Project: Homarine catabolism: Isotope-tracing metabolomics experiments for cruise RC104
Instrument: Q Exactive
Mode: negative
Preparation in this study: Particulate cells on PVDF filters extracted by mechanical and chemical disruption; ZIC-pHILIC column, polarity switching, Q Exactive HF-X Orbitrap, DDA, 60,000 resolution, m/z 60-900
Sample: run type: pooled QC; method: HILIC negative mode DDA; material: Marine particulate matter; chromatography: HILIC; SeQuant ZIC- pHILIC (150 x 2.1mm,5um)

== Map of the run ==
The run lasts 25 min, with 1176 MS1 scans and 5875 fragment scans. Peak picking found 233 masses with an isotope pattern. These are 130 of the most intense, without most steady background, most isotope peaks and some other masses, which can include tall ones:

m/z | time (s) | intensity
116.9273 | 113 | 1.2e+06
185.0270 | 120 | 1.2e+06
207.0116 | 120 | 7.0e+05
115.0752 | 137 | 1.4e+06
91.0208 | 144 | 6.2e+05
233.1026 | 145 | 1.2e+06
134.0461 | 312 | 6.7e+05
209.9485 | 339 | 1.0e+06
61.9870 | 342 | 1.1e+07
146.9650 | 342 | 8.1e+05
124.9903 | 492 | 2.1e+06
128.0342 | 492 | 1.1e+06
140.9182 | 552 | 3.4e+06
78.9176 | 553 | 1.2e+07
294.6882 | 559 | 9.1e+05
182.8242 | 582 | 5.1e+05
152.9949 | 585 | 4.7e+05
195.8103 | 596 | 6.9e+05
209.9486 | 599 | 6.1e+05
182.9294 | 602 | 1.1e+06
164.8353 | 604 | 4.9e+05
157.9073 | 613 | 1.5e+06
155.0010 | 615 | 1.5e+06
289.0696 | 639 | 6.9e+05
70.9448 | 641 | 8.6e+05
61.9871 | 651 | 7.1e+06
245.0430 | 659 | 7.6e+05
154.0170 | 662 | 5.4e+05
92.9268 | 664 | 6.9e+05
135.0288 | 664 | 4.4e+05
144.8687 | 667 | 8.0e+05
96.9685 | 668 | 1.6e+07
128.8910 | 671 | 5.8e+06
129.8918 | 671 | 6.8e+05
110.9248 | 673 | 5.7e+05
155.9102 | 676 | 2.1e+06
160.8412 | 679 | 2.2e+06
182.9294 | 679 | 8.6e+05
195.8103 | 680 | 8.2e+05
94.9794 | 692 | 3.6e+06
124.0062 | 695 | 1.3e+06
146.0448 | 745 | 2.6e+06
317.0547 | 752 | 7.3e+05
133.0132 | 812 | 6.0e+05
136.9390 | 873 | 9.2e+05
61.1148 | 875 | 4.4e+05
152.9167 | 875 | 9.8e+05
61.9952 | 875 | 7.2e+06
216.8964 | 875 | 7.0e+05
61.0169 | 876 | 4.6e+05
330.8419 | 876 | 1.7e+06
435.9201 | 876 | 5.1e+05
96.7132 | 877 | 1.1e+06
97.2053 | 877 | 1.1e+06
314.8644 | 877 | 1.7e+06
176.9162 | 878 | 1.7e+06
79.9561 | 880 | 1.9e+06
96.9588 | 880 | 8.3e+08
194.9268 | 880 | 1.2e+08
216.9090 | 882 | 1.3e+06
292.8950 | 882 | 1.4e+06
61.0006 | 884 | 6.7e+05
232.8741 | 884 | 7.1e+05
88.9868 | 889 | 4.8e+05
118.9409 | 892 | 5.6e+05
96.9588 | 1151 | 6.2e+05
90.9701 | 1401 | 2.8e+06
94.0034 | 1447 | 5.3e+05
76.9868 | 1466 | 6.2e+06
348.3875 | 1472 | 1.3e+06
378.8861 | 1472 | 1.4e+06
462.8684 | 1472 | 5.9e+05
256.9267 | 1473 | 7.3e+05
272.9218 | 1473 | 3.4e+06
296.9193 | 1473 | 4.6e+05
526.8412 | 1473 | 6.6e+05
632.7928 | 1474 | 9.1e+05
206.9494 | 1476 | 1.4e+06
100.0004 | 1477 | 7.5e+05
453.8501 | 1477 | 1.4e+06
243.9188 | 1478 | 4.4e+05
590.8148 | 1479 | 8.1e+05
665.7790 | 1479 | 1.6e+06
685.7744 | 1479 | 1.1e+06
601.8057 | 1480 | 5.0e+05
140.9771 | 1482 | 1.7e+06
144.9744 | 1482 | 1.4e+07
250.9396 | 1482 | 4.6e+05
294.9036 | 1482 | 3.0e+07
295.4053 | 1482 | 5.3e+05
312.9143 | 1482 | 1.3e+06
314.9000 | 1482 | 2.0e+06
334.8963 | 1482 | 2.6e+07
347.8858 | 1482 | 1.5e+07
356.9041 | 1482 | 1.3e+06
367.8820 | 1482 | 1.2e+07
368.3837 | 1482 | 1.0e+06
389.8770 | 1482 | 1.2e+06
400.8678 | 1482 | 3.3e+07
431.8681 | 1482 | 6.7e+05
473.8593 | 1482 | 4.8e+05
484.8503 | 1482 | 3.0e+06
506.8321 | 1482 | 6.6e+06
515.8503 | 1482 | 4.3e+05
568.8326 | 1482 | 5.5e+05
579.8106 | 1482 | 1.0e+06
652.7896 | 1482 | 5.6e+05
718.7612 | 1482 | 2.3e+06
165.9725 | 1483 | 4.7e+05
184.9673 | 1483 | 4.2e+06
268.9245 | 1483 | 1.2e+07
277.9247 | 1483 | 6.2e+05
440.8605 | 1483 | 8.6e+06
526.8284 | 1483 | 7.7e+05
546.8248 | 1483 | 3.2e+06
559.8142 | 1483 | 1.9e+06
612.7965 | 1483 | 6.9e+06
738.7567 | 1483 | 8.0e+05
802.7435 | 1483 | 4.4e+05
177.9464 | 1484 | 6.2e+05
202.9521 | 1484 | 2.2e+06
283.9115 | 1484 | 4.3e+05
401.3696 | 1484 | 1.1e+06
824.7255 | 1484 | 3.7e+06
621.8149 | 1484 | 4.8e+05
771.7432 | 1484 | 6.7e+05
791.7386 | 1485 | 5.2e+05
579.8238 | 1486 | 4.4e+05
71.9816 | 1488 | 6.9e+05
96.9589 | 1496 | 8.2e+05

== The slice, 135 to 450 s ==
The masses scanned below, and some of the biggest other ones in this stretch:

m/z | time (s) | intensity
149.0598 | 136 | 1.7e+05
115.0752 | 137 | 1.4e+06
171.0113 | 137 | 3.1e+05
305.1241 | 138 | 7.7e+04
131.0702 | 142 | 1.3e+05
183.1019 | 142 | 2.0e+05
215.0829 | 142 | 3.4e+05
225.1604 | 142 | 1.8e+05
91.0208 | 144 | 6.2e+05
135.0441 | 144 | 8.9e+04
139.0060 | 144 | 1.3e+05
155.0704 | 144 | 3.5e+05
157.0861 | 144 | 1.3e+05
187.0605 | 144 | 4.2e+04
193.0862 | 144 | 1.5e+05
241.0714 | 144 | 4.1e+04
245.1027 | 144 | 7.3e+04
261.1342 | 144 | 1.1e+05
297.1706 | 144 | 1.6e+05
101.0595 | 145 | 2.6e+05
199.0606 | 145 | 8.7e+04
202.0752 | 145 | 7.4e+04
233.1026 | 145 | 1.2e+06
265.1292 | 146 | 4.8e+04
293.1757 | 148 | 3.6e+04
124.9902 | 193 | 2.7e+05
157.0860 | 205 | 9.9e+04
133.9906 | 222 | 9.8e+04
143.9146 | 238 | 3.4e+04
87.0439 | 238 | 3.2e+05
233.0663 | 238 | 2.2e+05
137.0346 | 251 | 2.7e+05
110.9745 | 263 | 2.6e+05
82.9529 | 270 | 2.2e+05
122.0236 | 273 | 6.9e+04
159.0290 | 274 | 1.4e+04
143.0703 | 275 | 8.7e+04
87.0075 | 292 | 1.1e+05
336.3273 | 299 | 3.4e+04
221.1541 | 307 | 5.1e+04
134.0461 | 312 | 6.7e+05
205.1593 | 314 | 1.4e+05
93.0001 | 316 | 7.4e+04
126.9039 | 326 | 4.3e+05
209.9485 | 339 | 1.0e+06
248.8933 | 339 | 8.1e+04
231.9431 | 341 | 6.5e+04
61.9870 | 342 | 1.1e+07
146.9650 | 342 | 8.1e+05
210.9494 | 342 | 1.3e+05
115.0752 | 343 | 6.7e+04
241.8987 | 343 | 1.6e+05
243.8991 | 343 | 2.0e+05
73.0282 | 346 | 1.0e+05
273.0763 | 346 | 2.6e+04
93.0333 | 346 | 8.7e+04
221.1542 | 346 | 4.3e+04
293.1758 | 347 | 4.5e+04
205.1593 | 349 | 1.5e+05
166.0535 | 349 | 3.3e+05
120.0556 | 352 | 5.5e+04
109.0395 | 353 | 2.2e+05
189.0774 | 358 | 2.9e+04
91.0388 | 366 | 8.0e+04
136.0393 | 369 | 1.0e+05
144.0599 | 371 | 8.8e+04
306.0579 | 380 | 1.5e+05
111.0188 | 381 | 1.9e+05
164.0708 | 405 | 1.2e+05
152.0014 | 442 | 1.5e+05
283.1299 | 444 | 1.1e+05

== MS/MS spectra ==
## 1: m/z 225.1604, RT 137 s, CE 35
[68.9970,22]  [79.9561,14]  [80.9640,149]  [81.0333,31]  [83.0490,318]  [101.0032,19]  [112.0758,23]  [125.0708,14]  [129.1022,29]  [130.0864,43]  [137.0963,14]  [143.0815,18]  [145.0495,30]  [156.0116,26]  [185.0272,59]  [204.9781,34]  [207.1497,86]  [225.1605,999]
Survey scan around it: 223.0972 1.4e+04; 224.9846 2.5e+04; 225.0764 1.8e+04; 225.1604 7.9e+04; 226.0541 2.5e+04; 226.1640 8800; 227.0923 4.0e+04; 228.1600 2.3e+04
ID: The ion is C12H21N2O2-. This scan alone may not settle the call.

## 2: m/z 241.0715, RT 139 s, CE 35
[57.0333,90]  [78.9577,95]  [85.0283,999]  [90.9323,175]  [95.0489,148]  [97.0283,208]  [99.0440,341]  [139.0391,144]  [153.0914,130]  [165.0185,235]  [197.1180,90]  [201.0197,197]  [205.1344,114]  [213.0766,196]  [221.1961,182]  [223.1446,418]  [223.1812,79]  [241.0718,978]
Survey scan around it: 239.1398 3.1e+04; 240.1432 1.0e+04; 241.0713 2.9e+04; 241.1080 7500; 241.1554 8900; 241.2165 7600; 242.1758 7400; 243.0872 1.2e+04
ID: Best ion formula, uncertain: C11H13O6-.

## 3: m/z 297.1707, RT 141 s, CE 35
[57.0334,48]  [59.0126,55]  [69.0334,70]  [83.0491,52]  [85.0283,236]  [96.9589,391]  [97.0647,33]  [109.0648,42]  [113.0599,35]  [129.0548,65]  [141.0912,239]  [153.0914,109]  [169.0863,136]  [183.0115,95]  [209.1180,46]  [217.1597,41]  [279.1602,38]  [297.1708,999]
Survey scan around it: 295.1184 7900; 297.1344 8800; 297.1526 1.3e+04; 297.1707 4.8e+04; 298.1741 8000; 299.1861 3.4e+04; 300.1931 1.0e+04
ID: The ion is C16H25O5-. This scan alone may not settle the call.

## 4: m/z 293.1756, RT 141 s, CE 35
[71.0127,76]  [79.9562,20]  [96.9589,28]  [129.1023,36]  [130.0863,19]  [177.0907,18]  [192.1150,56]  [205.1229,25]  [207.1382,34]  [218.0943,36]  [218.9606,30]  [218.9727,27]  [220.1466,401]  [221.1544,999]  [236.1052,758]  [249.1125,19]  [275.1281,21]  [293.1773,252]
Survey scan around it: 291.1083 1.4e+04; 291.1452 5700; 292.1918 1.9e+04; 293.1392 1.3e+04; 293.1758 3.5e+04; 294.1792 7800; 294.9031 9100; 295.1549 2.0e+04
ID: Ion C17H25O4-, likely [M-H]- of C17H26O4; structure open. This scan alone may not settle the call. (p = 0.83).
Annotated peaks:
- 293.1773 C17H25O4- (precursor)
- 236.1052 C13H16O4-•
- 221.1544 C14H21O2- (C3H4O2 lost)
- 220.1466 C14H20O2-•

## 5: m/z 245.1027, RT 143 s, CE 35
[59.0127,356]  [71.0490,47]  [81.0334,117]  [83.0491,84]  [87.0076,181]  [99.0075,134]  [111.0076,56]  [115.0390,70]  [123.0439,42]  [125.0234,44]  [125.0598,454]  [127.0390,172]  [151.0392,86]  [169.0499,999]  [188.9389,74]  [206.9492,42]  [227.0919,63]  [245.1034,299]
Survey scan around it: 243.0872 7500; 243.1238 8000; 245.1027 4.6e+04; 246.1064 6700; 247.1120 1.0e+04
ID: Best ion formula, uncertain: C11H17O6-.

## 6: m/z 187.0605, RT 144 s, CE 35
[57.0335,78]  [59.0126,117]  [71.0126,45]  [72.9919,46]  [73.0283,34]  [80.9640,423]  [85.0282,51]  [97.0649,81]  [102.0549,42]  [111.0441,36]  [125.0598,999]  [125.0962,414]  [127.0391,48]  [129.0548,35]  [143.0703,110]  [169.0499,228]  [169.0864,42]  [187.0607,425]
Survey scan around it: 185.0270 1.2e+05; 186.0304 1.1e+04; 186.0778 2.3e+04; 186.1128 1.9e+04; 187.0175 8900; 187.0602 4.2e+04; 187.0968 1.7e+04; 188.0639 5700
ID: Best ion formula, uncertain: C8H11O5-. This scan alone may not settle the call.

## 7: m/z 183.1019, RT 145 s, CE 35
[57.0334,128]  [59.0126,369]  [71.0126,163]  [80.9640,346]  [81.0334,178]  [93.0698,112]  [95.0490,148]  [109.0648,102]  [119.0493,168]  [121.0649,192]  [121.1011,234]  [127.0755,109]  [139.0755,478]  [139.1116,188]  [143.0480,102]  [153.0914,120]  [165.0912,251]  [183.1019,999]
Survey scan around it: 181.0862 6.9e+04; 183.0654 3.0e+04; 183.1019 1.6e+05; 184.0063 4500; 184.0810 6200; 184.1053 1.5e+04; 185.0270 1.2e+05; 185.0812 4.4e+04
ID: Best ion formula, uncertain: C10H15O3-. This scan alone may not settle the call.

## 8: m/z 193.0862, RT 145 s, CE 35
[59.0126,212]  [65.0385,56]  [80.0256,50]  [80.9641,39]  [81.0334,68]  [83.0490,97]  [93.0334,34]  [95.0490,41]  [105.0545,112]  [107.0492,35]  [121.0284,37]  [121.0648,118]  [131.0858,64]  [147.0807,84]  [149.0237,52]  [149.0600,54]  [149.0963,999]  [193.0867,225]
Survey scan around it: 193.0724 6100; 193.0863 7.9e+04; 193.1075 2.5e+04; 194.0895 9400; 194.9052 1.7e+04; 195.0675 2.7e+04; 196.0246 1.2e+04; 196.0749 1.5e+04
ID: Neutral losses: CO2 to 149.0963. Low-mass fragments fit 80.0256 C3H2N3-.

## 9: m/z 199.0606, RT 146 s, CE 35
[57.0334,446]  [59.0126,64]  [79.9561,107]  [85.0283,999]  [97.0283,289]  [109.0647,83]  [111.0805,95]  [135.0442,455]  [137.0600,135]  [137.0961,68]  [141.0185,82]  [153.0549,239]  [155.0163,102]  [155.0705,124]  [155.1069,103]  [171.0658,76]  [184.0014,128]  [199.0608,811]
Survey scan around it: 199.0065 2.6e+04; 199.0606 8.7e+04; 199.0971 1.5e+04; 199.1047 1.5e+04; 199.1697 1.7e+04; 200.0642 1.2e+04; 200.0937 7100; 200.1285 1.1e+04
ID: Best ion formula, uncertain: C9H11O5-. Another ion of the same compound would help confirm this.

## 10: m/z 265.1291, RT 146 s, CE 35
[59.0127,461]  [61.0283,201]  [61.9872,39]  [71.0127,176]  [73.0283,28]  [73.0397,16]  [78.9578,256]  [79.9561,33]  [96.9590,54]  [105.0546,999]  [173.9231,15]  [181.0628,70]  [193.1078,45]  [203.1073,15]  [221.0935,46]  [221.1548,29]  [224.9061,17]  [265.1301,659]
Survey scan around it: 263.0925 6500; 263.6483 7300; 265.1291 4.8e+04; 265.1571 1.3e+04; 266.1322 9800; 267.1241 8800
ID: Ion C11H21O7-, likely [M-H]- of C11H22O7; structure open.

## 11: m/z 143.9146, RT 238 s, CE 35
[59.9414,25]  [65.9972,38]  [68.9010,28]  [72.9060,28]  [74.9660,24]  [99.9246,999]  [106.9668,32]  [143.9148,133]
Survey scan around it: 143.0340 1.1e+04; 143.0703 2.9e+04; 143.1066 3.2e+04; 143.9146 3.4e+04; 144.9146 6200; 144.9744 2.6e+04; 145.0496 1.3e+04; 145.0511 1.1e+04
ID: Likely inorganic or metal-containing ion. (p = 0.65)

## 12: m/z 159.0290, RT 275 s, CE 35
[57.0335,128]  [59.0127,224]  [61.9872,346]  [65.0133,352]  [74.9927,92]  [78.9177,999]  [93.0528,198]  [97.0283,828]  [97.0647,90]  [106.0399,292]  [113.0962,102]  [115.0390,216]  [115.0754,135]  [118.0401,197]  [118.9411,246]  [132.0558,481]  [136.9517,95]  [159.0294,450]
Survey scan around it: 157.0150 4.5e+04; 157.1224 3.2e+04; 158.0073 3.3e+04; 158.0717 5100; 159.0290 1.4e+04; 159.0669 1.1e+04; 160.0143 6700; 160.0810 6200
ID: Best ion formula, uncertain: C6H7O5-.

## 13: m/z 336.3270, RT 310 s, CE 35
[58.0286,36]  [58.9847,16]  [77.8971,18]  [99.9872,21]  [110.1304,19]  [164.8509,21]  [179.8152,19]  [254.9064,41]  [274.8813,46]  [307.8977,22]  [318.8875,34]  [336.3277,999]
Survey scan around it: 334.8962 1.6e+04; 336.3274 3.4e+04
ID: Best ion formula, uncertain: C22H42NO-. This scan alone may not settle the call.

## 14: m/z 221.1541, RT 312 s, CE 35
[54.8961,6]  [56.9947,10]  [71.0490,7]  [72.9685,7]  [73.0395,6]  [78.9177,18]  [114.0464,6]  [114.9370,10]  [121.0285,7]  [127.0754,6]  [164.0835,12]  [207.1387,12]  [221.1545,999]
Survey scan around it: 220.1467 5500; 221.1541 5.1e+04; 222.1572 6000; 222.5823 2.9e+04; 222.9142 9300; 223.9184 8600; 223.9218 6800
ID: Best ion formula, uncertain: C14H21O2-. May be an in-source fragment.

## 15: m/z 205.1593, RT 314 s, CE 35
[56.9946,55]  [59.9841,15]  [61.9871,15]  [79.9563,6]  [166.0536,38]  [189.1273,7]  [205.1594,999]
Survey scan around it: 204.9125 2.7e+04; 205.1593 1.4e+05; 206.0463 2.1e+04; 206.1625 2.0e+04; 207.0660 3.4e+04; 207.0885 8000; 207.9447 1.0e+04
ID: Best ion formula, uncertain: C14H21O-. This scan alone may not settle the call.

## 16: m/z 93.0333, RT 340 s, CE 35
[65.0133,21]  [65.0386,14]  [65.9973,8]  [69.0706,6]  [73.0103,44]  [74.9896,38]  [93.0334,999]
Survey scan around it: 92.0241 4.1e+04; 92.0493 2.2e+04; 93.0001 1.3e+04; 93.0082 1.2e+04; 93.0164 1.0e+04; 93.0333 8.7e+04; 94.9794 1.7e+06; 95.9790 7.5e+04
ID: Neutral losses: CO to 65.0386.

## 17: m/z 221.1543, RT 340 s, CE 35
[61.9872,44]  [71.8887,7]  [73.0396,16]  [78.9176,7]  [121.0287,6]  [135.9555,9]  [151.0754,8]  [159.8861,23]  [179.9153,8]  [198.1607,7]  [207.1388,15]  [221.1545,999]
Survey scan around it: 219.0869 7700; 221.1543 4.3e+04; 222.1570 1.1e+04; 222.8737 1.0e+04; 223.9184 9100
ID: Best ion formula, uncertain: C14H21O2-. This scan alone may not settle the call.

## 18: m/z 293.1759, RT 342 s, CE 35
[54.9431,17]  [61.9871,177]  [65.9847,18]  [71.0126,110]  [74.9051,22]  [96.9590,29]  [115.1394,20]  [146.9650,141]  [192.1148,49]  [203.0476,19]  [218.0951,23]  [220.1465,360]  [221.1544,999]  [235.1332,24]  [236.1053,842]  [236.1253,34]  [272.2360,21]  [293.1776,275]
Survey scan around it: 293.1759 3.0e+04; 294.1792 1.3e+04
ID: The ion is C17H25O4-. This scan alone may not settle the call. (p = 0.98).
Annotated peaks:
- 293.1776 C17H25O4- (precursor)
- 236.1053 C13H16O4-•
- 221.1544 C14H21O2- (C3H4O2 lost)
- 220.1465 C14H20O2-•

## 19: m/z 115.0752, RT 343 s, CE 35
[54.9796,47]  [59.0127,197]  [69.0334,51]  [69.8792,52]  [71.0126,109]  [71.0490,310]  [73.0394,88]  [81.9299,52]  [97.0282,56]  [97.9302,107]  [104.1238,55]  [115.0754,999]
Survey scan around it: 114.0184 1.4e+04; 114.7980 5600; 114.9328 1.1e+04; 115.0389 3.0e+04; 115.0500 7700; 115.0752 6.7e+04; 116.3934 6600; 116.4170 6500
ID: Neutral losses: C2H6O to 69.0334, C4H8 to 59.0127.

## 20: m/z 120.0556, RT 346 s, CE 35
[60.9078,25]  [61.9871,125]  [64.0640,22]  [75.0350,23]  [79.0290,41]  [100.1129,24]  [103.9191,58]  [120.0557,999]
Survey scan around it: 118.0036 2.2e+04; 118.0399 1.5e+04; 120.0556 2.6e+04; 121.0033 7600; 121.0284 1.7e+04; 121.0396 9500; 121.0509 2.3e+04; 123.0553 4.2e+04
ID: Neutral losses: CH3NO to 75.0350.

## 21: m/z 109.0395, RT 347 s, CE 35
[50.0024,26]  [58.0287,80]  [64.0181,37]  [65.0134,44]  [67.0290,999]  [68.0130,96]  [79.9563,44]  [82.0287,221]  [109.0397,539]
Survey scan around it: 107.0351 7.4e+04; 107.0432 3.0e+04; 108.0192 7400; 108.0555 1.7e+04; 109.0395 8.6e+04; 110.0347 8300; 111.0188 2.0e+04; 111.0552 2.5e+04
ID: Neutral losses: HCN to 82.0287, C2H2O to 67.0290.

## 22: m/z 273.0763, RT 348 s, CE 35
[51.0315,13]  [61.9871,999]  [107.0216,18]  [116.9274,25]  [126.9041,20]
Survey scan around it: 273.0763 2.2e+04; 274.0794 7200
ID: Best ion formula, uncertain: C15H13O5-. Some main peaks are unassigned, so the spectrum may be mixed.

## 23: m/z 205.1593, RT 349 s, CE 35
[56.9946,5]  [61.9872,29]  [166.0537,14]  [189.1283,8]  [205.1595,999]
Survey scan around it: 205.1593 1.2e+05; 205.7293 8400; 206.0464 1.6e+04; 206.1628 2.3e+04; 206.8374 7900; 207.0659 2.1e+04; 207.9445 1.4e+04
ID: Best ion formula, uncertain: C14H21O-.

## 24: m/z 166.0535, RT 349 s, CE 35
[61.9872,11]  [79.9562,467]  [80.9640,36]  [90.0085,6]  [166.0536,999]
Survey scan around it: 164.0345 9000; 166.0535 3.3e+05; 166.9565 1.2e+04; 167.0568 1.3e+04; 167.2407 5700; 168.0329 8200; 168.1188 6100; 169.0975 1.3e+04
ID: Likely inorganic or metal-containing ion. This scan alone may not settle the call. (p = 0.78)

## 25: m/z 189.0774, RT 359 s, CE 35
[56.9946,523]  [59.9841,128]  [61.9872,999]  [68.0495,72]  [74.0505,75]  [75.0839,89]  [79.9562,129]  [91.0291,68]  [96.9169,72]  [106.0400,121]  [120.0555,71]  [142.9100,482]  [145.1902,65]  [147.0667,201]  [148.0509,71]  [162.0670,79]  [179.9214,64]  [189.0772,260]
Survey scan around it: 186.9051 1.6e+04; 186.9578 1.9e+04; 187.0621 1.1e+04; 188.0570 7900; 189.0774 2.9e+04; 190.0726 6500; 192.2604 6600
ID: Neutral losses: C2H2O to 147.0667. Low-mass fragments fit 162.0670 C8H8N3O-.

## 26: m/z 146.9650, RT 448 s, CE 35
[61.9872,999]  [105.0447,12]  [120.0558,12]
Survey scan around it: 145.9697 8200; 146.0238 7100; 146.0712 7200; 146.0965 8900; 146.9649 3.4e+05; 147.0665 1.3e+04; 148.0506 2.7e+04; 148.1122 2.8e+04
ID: Likely inorganic or metal-containing ion. This scan alone may not settle the call. (p = 0.78)

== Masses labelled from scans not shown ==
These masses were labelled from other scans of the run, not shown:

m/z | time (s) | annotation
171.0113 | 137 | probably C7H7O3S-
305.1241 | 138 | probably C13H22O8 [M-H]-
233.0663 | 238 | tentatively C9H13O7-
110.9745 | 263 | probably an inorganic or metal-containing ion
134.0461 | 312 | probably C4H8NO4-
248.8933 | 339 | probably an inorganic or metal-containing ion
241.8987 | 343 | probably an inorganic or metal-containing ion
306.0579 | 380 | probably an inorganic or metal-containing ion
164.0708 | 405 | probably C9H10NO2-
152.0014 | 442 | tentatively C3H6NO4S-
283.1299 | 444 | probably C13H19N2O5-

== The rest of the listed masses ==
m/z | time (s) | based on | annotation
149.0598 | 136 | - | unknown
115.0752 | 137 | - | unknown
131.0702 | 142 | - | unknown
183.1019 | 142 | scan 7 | tentatively C10H15O3-
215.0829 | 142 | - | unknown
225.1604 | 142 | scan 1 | probably C12H21N2O2-
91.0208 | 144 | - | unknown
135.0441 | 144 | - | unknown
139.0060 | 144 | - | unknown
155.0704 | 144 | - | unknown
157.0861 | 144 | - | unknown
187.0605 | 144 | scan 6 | tentatively C8H11O5-
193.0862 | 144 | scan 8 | unknown
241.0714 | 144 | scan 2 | tentatively C11H13O6-
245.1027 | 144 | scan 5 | tentatively C11H17O6-
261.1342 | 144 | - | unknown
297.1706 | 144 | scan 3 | probably C16H25O5-
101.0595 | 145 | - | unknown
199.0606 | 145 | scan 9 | tentatively C9H11O5-
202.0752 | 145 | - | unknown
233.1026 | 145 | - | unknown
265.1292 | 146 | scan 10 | probably C11H22O7 [M-H]-
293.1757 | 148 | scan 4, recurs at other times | probably C17H26O4 [M-H]- (perhaps background, or a peak's tail)
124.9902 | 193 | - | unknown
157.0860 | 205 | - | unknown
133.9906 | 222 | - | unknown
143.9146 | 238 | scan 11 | probably an inorganic or metal-containing ion
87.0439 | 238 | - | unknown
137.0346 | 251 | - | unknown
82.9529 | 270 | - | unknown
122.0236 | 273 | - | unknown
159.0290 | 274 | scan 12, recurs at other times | tentatively C6H7O5- (perhaps background, or a peak's tail)
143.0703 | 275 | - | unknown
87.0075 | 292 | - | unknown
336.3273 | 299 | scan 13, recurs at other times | tentatively C22H42NO- (perhaps background, or a peak's tail)
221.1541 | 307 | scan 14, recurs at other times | tentatively C14H21O2- (perhaps background, or a peak's tail)
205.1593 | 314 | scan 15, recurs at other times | tentatively C14H21O- (perhaps background, or a peak's tail)
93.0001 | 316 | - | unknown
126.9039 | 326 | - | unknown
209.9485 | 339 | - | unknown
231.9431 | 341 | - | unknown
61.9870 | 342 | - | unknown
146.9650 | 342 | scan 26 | probably an inorganic or metal-containing ion
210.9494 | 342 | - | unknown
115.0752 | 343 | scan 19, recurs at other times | unknown (perhaps background, or a peak's tail)
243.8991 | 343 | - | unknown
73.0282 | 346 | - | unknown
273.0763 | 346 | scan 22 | tentatively C15H13O5- (the spectrum may be mixed)
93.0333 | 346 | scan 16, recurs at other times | unknown (perhaps background, or a peak's tail)
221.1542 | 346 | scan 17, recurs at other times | tentatively C14H21O2- (perhaps background, or a peak's tail)
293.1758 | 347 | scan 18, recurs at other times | probably C17H25O4- (perhaps background, or a peak's tail)
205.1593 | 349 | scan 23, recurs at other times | tentatively C14H21O- (perhaps background, or a peak's tail)
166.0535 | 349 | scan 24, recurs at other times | probably an inorganic or metal-containing ion (perhaps background, or a peak's tail)
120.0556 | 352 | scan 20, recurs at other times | unknown (perhaps background, or a peak's tail)
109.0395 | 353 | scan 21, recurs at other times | unknown (perhaps background, or a peak's tail)
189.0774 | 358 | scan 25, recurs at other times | unknown (perhaps background, or a peak's tail)
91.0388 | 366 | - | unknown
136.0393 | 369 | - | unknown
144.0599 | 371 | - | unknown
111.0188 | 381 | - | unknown